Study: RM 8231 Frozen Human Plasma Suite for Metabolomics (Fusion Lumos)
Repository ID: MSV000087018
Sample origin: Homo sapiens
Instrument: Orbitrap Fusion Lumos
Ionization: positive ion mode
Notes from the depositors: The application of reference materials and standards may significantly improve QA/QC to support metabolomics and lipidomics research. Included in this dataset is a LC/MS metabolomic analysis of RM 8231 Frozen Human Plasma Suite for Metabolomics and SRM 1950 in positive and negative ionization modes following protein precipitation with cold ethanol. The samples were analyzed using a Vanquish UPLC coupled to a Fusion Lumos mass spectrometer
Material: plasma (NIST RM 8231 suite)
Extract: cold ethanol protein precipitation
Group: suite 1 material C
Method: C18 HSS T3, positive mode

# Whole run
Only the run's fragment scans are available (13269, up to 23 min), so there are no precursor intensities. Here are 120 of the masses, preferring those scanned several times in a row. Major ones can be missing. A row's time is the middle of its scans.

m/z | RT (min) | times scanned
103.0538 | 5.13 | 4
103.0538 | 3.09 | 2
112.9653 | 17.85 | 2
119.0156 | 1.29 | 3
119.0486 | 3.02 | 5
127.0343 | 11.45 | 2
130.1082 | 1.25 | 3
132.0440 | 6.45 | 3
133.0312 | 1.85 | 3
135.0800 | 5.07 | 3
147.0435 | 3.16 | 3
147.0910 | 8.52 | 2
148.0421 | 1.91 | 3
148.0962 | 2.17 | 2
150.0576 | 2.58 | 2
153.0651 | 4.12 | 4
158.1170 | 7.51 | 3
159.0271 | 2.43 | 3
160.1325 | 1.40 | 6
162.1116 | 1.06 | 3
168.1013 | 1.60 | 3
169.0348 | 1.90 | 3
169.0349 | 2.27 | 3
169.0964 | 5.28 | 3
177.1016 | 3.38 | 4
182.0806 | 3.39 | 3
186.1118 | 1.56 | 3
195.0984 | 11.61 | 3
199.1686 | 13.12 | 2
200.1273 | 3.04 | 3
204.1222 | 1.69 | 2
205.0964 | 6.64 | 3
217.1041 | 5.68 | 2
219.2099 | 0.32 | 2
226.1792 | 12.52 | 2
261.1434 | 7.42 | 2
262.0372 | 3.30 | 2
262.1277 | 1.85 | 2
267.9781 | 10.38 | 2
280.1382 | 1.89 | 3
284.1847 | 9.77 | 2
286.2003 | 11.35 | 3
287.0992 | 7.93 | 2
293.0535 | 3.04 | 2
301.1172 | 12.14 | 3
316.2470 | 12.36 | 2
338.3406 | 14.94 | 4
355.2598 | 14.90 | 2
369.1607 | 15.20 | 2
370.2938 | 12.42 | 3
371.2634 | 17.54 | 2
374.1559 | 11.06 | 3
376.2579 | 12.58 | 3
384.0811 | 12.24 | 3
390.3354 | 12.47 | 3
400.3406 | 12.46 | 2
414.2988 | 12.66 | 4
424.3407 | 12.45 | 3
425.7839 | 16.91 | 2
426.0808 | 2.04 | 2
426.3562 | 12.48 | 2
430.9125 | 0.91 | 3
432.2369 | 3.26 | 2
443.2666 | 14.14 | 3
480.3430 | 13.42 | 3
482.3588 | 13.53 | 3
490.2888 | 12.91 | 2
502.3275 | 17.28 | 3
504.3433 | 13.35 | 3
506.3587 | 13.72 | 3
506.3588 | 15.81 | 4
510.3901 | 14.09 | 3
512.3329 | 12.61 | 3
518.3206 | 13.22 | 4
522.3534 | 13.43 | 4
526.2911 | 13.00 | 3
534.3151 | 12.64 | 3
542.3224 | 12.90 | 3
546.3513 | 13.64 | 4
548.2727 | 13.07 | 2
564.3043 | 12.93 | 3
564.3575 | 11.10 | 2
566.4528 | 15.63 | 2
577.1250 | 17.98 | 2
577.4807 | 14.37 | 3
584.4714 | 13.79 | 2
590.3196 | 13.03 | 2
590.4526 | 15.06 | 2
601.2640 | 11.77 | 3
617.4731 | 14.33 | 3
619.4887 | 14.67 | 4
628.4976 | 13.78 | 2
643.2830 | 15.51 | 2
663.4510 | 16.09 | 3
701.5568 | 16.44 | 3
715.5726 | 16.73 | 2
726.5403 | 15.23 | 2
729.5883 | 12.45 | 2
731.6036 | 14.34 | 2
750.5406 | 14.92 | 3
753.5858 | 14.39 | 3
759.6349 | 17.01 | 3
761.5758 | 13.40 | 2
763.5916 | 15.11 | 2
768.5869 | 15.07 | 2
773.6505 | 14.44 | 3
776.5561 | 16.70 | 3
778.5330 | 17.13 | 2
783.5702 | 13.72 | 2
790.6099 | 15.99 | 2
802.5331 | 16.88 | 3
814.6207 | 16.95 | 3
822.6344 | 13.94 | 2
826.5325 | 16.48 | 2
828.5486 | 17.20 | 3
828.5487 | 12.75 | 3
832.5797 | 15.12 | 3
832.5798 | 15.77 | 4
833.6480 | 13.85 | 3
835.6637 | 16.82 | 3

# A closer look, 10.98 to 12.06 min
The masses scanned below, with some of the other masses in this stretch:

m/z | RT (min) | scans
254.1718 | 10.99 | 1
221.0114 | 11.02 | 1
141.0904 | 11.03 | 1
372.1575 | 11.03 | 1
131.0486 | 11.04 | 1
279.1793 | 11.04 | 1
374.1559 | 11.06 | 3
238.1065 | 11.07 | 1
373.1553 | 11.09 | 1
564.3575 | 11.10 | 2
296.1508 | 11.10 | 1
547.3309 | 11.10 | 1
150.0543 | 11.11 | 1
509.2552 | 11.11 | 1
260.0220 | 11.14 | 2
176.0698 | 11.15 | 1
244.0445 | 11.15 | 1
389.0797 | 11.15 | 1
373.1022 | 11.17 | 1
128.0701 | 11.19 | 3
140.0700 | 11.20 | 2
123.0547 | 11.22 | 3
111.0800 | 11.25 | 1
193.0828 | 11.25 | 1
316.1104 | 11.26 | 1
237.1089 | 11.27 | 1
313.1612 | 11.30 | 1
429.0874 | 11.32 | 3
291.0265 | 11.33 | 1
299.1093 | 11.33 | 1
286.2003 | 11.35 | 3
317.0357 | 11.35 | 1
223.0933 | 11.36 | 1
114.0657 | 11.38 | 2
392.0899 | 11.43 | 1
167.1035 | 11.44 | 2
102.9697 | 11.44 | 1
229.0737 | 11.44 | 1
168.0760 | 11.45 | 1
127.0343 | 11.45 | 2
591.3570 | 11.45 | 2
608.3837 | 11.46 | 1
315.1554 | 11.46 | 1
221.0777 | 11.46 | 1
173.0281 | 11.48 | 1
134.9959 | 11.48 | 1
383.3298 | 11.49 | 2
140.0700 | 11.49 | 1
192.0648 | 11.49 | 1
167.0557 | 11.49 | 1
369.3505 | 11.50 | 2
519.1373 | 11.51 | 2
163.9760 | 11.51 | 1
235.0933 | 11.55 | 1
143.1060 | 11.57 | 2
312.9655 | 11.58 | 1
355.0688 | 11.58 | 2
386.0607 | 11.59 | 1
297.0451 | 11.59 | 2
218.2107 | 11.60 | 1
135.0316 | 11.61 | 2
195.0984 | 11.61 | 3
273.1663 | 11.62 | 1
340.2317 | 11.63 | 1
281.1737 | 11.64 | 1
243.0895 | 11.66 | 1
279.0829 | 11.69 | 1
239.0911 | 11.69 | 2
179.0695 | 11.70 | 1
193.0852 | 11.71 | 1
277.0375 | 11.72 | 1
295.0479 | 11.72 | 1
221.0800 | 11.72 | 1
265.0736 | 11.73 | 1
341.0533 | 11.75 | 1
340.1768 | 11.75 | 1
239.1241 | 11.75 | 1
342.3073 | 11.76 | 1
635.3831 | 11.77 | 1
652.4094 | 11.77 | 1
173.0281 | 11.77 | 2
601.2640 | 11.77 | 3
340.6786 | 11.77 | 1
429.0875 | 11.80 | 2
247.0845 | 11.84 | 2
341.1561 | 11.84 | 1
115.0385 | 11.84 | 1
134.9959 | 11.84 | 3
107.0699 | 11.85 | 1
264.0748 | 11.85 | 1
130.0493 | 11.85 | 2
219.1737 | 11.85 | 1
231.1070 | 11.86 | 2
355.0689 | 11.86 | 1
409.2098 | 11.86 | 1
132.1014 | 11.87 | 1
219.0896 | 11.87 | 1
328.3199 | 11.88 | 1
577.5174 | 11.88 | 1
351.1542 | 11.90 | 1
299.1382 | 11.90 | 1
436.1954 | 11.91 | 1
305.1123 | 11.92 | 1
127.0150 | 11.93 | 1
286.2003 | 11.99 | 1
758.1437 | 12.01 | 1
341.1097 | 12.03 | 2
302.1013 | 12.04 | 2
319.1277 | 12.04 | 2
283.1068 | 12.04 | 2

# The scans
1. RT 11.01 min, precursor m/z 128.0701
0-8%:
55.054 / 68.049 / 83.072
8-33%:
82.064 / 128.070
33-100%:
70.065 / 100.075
Composition C6H10NO2+; not identified further. Estimated probability 0.99.
Peak assignments: 128.070 C6H10NO2+ (precursor); 100.075 C5H10NO+ (loss of CO); 82.064 C5H8N+ (loss of CH2O2); 70.065 C4H8N+ (loss of C2H2O2); 55.054 C4H7+ (loss of C2H3NO2)

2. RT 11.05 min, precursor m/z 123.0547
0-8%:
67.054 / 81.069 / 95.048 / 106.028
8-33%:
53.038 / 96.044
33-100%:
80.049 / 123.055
[M+H]+, C6H6N2O, NC(=O)c1cccnc1, Nicotinamide [level 2] Alternative with the same formula: Isonicotinamide (NC(=O)c1ccncc1). Belongs to Pyridines and derivatives.
Peak assignments: 123.055 C6H7N2O+ (precursor); 106.028 C6H4NO+ (loss of NH3); 96.044 C5H6NO+ (loss of HCN); 80.049 C5H6N+ (loss of HNCO); 53.038 C4H5+ (loss of C2H2N2O)

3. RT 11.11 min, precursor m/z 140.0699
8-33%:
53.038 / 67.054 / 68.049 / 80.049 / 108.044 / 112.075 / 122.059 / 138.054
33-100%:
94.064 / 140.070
Composition C7H10NO2+; not identified further. Estimated probability 1.00.
Peak assignments: 140.070 C7H10NO2+ (precursor); 122.059 C7H8NO+ (loss of H2O); 112.075 C6H10NO+ (loss of CO); 108.044 C6H6NO+ (loss of CH4O); 94.064 C6H8N+ (loss of CH2O2); 80.049 C5H6N+ (loss of C2H4O2); 68.049 C4H6N+ (loss of C3H4O2); 67.054 C5H7+ (loss of C2H3NO2); 53.038 C4H5+ (loss of C3H5NO2)

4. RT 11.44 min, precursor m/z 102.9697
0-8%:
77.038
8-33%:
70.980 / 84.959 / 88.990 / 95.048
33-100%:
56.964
Likely calcium adduct ion: CaCH3O3+. Estimated probability 0.91.

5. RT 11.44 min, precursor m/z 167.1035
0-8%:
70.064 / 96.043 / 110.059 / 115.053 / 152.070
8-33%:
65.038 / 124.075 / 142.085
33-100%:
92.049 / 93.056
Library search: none. No confident formula. Fragments with one fitting formula: 124.075 C7H10NO+, 110.059 C6H8NO+, 96.043 C5H6NO+, 92.049 C6H6N+.

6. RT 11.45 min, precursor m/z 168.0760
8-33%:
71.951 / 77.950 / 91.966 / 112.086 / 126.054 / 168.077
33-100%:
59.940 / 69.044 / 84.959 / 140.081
Ion formula probably C7H10N3O2+.

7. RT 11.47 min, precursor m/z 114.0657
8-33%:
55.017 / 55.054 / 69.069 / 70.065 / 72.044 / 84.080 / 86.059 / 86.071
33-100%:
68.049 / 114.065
C4H8N3O+; most likely C4H7N3O as [M+H]+. No structure assigned.

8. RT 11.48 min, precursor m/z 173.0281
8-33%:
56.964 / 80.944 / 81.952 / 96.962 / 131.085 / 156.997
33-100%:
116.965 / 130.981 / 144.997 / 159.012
Reads as inorganic or metal-containing ion. A better scan would help confirm this. Estimated probability 0.78.

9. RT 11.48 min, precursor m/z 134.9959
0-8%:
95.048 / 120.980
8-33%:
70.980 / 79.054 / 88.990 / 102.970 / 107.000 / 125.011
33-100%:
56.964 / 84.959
Likely calcium adduct ion: CaC2H7O4+. Estimated probability 0.78.

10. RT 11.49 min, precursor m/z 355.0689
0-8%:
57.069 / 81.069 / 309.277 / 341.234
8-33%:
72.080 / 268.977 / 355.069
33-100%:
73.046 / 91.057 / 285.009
Reads as siloxane background ion. Estimated probability 0.95.

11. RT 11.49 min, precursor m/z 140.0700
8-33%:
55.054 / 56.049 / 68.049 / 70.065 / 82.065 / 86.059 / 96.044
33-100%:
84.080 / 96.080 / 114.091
Composition C7H10NO2+; not identified further. Estimated probability 1.00.
Peak assignments: 96.080 C6H10N+ (loss of CO2); 96.044 C5H6NO+ (loss of C2H4O); 86.059 C4H8NO+ (loss of C3H2O); 84.080 C5H10N+ (loss of C2O2); 82.065 C5H8N+ (loss of C2H2O2); 70.065 C4H8N+ (loss of C3H2O2); 68.049 C4H6N+ (loss of C3H4O2); 56.049 C3H6N+ (loss of C4H4O2); 55.054 C4H7+ (loss of C3H3NO2)

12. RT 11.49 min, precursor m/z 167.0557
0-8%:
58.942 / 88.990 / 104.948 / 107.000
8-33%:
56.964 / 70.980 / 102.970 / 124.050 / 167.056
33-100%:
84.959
C6H7N4O2+; most likely C6H6N4O2 as [M+H]+. No structure assigned. Much of the strong signal is not assigned to this ion.

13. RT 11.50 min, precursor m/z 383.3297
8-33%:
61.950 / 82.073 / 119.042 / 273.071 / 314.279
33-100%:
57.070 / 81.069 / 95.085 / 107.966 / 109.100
Ion formula probably C27H43O+. Estimated probability 0.71.
Candidates for C27H42O [M+H]+, with the chance of each: 0.24 3,5-cholestadien-7-one, CC(C)CCCC(C)C1CCC2C3C(=O)C=C4C=CCCC4(C)C3CCC12C; 0.03 CC(C)CCCC(C)C1CCC2C3C=CC4=CCCC(=O)C4(C)C3CCC12C; 0.73 other
Peak assignments: 109.100 C8H13+; 95.085 C7H11+; 81.069 C6H9+; 57.070 C4H9+

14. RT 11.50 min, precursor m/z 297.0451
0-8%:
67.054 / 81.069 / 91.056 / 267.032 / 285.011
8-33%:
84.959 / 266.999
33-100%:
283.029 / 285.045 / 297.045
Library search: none. Ranked ion formulas (unconfirmed): C10H9N4O7+ 0.12.

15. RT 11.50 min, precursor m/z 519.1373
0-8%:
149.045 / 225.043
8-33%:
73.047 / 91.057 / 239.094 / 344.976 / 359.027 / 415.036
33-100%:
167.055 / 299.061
Reads as siloxane background ion. Estimated probability 0.95.

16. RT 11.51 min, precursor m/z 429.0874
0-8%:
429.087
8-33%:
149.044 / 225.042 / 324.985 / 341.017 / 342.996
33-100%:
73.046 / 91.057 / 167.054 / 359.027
Reads as siloxane background ion. Estimated probability 0.95.

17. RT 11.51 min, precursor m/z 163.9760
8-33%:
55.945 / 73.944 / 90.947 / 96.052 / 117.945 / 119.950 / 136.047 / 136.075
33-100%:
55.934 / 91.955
Reads as inorganic or metal-containing ion. Estimated probability 0.80.

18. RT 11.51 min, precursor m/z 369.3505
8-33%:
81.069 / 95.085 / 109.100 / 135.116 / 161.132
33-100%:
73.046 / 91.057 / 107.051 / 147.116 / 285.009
Composition C27H45+; not identified further. A better scan would help confirm this. Much of the strong signal is not assigned to this ion.

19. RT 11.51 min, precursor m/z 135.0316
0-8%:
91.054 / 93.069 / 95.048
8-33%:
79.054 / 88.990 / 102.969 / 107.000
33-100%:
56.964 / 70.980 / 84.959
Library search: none. No confident formula. Losses from the precursor: C2H4 to 107.000, C2H6O to 88.990.

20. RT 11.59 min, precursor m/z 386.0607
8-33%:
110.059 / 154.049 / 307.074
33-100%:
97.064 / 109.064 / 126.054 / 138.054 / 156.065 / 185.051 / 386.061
C15H14F2N3O5S+; most likely C15H13F2N3O5S as [M+H]+. No structure assigned. Estimated probability 0.92. Class: Benzimidazoles.
Candidates for C15H13F2N3O5S [M+H]+, with the chance of each: 0.18 COc1c(CS(=O)(=O)c2nc3ccc(OC(F)F)cc3[nH]2)[nH]ccc1=O (in silico); 0.82 other
Peak assignments: 386.061 C15H14F2N3O5S+ (precursor); 307.074 C14H11F2N3O3+•; 185.051 C8H7F2N2O+; 138.054 C7H8NO2+; 126.054 C6H8NO2+; 110.059 C6H8NO+; 109.064 C7H9O+; 97.064 C6H9O+

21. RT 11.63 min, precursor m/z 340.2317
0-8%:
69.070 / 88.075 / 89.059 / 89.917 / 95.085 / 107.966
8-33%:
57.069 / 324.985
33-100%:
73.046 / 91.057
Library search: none. No confident formula. Fragments with one fitting formula: 88.075 C4H10NO+, 69.070 C5H9+, 57.069 C4H9+.

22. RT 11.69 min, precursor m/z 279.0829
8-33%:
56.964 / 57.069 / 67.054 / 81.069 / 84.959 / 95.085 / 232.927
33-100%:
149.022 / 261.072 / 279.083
C12H16NaO6+; most likely C12H16O6 as [M+Na]+. No structure assigned. Estimated probability 0.92.
Peak assignments: 279.083 C12H16NaO6+ (precursor); 261.072 C12H14NaO5+ (loss of H2O); 149.022 C8H5O3+; 95.085 C7H11+; 81.069 C6H9+; 67.054 C5H7+; 57.069 C4H9+

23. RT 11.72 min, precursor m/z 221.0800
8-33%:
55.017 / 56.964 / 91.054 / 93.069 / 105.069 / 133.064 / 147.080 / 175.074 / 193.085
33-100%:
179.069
Composition C12H13O4+; not identified further. Estimated probability 0.99.
Peak assignments: 193.085 C11H13O3+ (loss of CO); 179.069 C10H11O3+ (loss of C2H2O); 175.074 C11H11O2+ (loss of CH2O2); 147.080 C10H11O+ (loss of C2H2O3); 133.064 C9H9O+ (loss of C3H4O3); 105.069 C8H9+; 93.069 C7H9+; 91.054 C7H7+; 55.017 C3H3O+

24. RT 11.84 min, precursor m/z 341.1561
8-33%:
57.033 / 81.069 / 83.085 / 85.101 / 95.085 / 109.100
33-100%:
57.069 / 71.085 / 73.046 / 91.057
Ion formula probably C15H26NaO7+. This spectrum alone may not be enough to confirm it. Estimated probability 0.69.
Peak assignments: 109.100 C8H13+; 95.085 C7H11+; 85.101 C6H13+; 83.085 C6H11+; 81.069 C6H9+; 71.085 C5H11+; 57.069 C4H9+; 57.033 C3H5O+

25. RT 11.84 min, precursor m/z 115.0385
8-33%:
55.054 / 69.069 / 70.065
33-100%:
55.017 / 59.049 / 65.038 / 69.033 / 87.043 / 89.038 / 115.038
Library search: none. No confident formula. Losses from the precursor: CO to 87.043, CH2O2 to 69.033, C2H4O2 to 55.017. Fragments with one fitting formula: 87.043 C4H7O2+, 69.033 C4H5O+, 65.038 C5H5+, 59.049 C3H7O+, 55.054 C4H7+, 55.017 C3H3O+.

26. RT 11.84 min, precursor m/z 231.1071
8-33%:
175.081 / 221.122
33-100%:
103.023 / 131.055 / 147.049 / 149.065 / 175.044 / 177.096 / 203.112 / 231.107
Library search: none. No confident formula. Losses from the precursor: CO to 203.112, C4H8 to 175.044.

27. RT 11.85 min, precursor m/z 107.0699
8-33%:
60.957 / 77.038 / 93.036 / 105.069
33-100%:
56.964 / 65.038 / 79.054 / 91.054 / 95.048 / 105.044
Ion formula probably C4H11O3+. This spectrum alone may not be enough to confirm it. Much of the strong signal is not assigned to this ion.

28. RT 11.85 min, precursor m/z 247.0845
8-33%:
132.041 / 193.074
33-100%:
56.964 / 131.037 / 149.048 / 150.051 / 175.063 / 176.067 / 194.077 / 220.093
Likely calcium adduct ion: CaC9H19O5+. A better scan would help confirm this. Estimated probability 0.94.

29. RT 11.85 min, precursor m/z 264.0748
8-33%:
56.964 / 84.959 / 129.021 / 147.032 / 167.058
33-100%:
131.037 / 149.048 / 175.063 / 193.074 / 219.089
Likely calcium adduct ion: CaC8H18NO6+. Estimated probability 0.67.

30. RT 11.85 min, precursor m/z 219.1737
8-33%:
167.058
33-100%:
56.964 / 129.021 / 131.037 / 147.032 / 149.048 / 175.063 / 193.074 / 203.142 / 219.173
Ion formula probably C15H23O+. Much of the strong signal is not assigned to this ion.

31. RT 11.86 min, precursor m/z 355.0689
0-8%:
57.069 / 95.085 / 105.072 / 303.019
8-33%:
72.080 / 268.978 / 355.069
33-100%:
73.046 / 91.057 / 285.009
Reads as siloxane background ion. Estimated probability 0.95.

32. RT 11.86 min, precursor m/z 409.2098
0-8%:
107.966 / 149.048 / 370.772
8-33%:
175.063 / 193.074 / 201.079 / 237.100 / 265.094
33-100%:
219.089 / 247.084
Reads as metal adduct ion. Estimated probability 0.62.

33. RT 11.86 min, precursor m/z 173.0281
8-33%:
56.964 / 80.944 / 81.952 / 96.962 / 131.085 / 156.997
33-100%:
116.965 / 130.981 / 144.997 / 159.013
Reads as inorganic or metal-containing ion. A better scan would help confirm this. Estimated probability 0.78.

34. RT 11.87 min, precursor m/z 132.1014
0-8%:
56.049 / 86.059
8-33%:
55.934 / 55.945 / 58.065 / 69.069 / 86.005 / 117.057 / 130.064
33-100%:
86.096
[M+H]+ of C6H13NO2; a weak lead is Isoleucine, CCC(C)C(N)C(=O)O or something close to it. Estimated probability 0.53. Class: Carboxylic acids and derivatives.
Peak assignments: 86.096 C5H12N+ (loss of CH2O2); 86.059 C4H8NO+ (loss of C2H6O); 69.069 C5H9+ (loss of CH5NO2); 58.065 C3H8N+ (loss of C3H6O2); 56.049 C3H6N+ (loss of C3H8O2)

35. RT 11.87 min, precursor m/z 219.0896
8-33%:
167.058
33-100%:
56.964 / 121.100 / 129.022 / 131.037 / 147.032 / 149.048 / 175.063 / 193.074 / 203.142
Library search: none. No confident formula.

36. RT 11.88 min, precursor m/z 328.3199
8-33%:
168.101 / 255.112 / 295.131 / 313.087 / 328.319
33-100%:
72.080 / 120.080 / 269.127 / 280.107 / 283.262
C20H42NO2+; most likely C20H41NO2 as [M+H]+. No structure assigned.

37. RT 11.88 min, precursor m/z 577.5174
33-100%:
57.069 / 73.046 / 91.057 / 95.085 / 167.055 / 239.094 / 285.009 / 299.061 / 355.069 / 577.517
Reads as siloxane background ion. Estimated probability 0.95.

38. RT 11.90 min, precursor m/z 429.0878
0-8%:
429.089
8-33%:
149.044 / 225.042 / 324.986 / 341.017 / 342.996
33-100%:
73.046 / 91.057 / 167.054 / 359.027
Reads as siloxane background ion. Estimated probability 0.95.

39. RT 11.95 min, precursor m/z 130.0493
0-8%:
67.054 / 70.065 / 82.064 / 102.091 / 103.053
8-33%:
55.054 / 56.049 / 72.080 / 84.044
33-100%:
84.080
C5H8NO3+; most likely C5H7NO3 as [M+H]+. No structure assigned.

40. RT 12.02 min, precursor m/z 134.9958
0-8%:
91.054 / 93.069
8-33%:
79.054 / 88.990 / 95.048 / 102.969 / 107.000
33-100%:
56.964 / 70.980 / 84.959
Likely calcium adduct ion: CaC2H7O4+. Estimated probability 0.78.

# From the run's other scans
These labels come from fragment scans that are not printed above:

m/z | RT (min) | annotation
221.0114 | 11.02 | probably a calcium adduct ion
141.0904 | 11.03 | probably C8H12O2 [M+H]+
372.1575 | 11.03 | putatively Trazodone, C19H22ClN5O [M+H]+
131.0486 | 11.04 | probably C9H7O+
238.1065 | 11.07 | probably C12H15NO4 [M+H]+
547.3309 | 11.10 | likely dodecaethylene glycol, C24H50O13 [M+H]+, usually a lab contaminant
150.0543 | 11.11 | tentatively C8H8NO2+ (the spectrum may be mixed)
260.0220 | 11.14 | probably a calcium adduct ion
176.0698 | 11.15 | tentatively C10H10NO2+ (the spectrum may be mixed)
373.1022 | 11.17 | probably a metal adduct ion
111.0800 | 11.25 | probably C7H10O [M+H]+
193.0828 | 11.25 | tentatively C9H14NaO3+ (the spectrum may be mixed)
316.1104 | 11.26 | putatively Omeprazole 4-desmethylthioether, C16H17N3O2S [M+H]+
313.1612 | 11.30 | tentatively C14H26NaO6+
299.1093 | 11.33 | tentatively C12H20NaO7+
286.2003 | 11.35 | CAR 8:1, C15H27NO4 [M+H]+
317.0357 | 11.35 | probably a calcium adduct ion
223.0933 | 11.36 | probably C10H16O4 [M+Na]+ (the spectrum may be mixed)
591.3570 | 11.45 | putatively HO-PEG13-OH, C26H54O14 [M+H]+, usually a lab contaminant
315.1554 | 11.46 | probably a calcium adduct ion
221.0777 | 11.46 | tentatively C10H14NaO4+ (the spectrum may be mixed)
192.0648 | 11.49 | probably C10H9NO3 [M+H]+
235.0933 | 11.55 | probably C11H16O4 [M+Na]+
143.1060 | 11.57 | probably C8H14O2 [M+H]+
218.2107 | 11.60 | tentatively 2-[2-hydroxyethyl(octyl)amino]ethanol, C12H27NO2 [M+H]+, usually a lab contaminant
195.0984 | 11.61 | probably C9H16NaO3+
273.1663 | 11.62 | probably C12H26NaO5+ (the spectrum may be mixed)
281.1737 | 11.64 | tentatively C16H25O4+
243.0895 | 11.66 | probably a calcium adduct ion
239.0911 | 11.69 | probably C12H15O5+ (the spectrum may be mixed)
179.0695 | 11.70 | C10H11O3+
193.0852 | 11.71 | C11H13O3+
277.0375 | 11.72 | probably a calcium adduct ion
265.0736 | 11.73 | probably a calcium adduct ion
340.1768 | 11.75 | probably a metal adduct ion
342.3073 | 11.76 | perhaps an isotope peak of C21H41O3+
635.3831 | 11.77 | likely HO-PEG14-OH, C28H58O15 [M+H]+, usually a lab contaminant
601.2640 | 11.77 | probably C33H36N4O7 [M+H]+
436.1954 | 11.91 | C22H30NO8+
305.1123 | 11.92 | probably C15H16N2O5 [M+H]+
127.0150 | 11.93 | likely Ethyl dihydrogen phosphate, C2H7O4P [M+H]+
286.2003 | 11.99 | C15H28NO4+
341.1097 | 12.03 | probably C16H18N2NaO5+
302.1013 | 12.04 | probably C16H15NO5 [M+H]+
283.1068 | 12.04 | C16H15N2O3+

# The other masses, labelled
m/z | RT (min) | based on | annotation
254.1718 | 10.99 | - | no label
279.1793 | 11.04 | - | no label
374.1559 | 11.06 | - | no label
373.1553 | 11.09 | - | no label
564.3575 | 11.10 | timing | probably [M+NH4]+ of the molecule that gives 547.3309 (likely dodecaethylene glycol), usually a lab contaminant
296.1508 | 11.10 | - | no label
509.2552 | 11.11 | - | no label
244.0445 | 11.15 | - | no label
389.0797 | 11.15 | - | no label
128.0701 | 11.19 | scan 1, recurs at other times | C6H10NO2+ (perhaps background, or a peak's tail)
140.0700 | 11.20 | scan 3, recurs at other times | C7H10NO2+ (perhaps background, or a peak's tail)
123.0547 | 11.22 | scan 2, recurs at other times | putatively Nicotinamide or an isomer, C6H6N2O [M+H]+ (perhaps background, or a peak's tail)
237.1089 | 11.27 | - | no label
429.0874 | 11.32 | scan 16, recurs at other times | probably a siloxane background ion (perhaps background, or a peak's tail)
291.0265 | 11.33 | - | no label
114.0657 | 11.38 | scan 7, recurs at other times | probably C4H7N3O [M+H]+ (perhaps background, or a peak's tail)
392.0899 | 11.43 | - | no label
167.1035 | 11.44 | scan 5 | no label
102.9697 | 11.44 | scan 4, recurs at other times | probably a calcium adduct ion (perhaps background, or a peak's tail)
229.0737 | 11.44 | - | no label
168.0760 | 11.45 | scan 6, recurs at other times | tentatively C7H10N3O2+ (perhaps background, or a peak's tail)
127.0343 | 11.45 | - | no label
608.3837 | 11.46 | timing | probably [M+NH4]+ of the molecule that gives 591.3570 (putatively HO-PEG13-OH), usually a lab contaminant
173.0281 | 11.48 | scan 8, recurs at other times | probably an inorganic or metal-containing ion (perhaps background, or a peak's tail)
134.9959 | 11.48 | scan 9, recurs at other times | probably a calcium adduct ion (perhaps background, or a peak's tail)
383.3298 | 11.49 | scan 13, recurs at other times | tentatively C27H43O+ (perhaps background, or a peak's tail)
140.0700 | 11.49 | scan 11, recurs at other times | C7H10NO2+ (perhaps background, or a peak's tail)
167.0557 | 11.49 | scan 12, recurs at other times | probably C6H6N4O2 [M+H]+ (the spectrum may be mixed) (perhaps background, or a peak's tail)
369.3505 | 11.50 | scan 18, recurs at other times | probably C27H45+ (the spectrum may be mixed) (perhaps background, or a peak's tail)
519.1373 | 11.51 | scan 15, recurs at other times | probably a siloxane background ion (perhaps background, or a peak's tail)
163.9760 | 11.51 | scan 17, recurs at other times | probably an inorganic or metal-containing ion (perhaps background, or a peak's tail)
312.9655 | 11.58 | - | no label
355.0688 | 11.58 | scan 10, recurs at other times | probably a siloxane background ion (perhaps background, or a peak's tail)
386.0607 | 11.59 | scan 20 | probably C15H13F2N3O5S [M+H]+
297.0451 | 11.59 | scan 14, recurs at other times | no label (perhaps background, or a peak's tail)
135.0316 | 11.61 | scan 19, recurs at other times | no label (perhaps background, or a peak's tail)
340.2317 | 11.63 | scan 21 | no label
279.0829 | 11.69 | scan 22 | probably C12H16O6 [M+Na]+
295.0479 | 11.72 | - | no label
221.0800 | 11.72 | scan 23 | C12H13O4+
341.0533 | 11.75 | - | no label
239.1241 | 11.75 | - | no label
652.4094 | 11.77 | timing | probably [M+NH4]+ of the molecule that gives 635.3831 (likely HO-PEG14-OH), usually a lab contaminant
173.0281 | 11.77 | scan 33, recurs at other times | probably an inorganic or metal-containing ion (perhaps background, or a peak's tail)
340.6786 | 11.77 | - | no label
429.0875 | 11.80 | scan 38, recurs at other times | probably a siloxane background ion (perhaps background, or a peak's tail)
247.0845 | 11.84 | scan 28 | probably a calcium adduct ion
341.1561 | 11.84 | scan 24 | tentatively C15H26NaO7+
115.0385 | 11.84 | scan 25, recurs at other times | no label (perhaps background, or a peak's tail)
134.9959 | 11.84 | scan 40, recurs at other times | probably a calcium adduct ion (perhaps background, or a peak's tail)
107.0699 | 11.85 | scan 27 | tentatively C4H11O3+ (the spectrum may be mixed)
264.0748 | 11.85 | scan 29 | probably a calcium adduct ion
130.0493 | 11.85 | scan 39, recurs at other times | probably C5H7NO3 [M+H]+ (perhaps background, or a peak's tail)
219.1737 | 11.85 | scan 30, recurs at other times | tentatively C15H23O+ (the spectrum may be mixed) (perhaps background, or a peak's tail)
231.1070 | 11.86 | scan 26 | no label
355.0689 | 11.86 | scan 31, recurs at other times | probably a siloxane background ion (perhaps background, or a peak's tail)
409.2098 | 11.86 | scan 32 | probably a metal adduct ion
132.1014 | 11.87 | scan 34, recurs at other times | tentatively Isoleucine or an isomer, C6H13NO2 [M+H]+ (perhaps background, or a peak's tail)
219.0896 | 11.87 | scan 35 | no label
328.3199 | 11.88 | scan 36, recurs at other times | probably C20H41NO2 [M+H]+ (perhaps background, or a peak's tail)
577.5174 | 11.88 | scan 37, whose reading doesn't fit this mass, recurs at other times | no label (perhaps background, or a peak's tail)
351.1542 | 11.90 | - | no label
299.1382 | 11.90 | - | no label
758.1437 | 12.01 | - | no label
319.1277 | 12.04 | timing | probably [M+NH4]+ of the molecule that gives 302.1013 (C16H15NO5)

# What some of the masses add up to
- At 11.10 min, 2 masses probably come from one molecule, likely dodecaethylene glycol (C24H50O13), usually a lab contaminant: 547.3309 [M+H]+ and 564.3575 [M+NH4]+.
- At 11.45 min, 2 masses probably come from one molecule, putatively HO-PEG13-OH (C26H54O14), usually a lab contaminant: 591.3570 [M+H]+ and 608.3837 [M+NH4]+.
- At 11.77 min, 2 masses probably come from one molecule, likely HO-PEG14-OH (C28H58O15), usually a lab contaminant: 635.3831 [M+H]+ and 652.4094 [M+NH4]+.
- At 12.04 min, 2 masses probably come from one molecule, C16H15NO5: 302.1013 [M+H]+ and 319.1277 [M+NH4]+.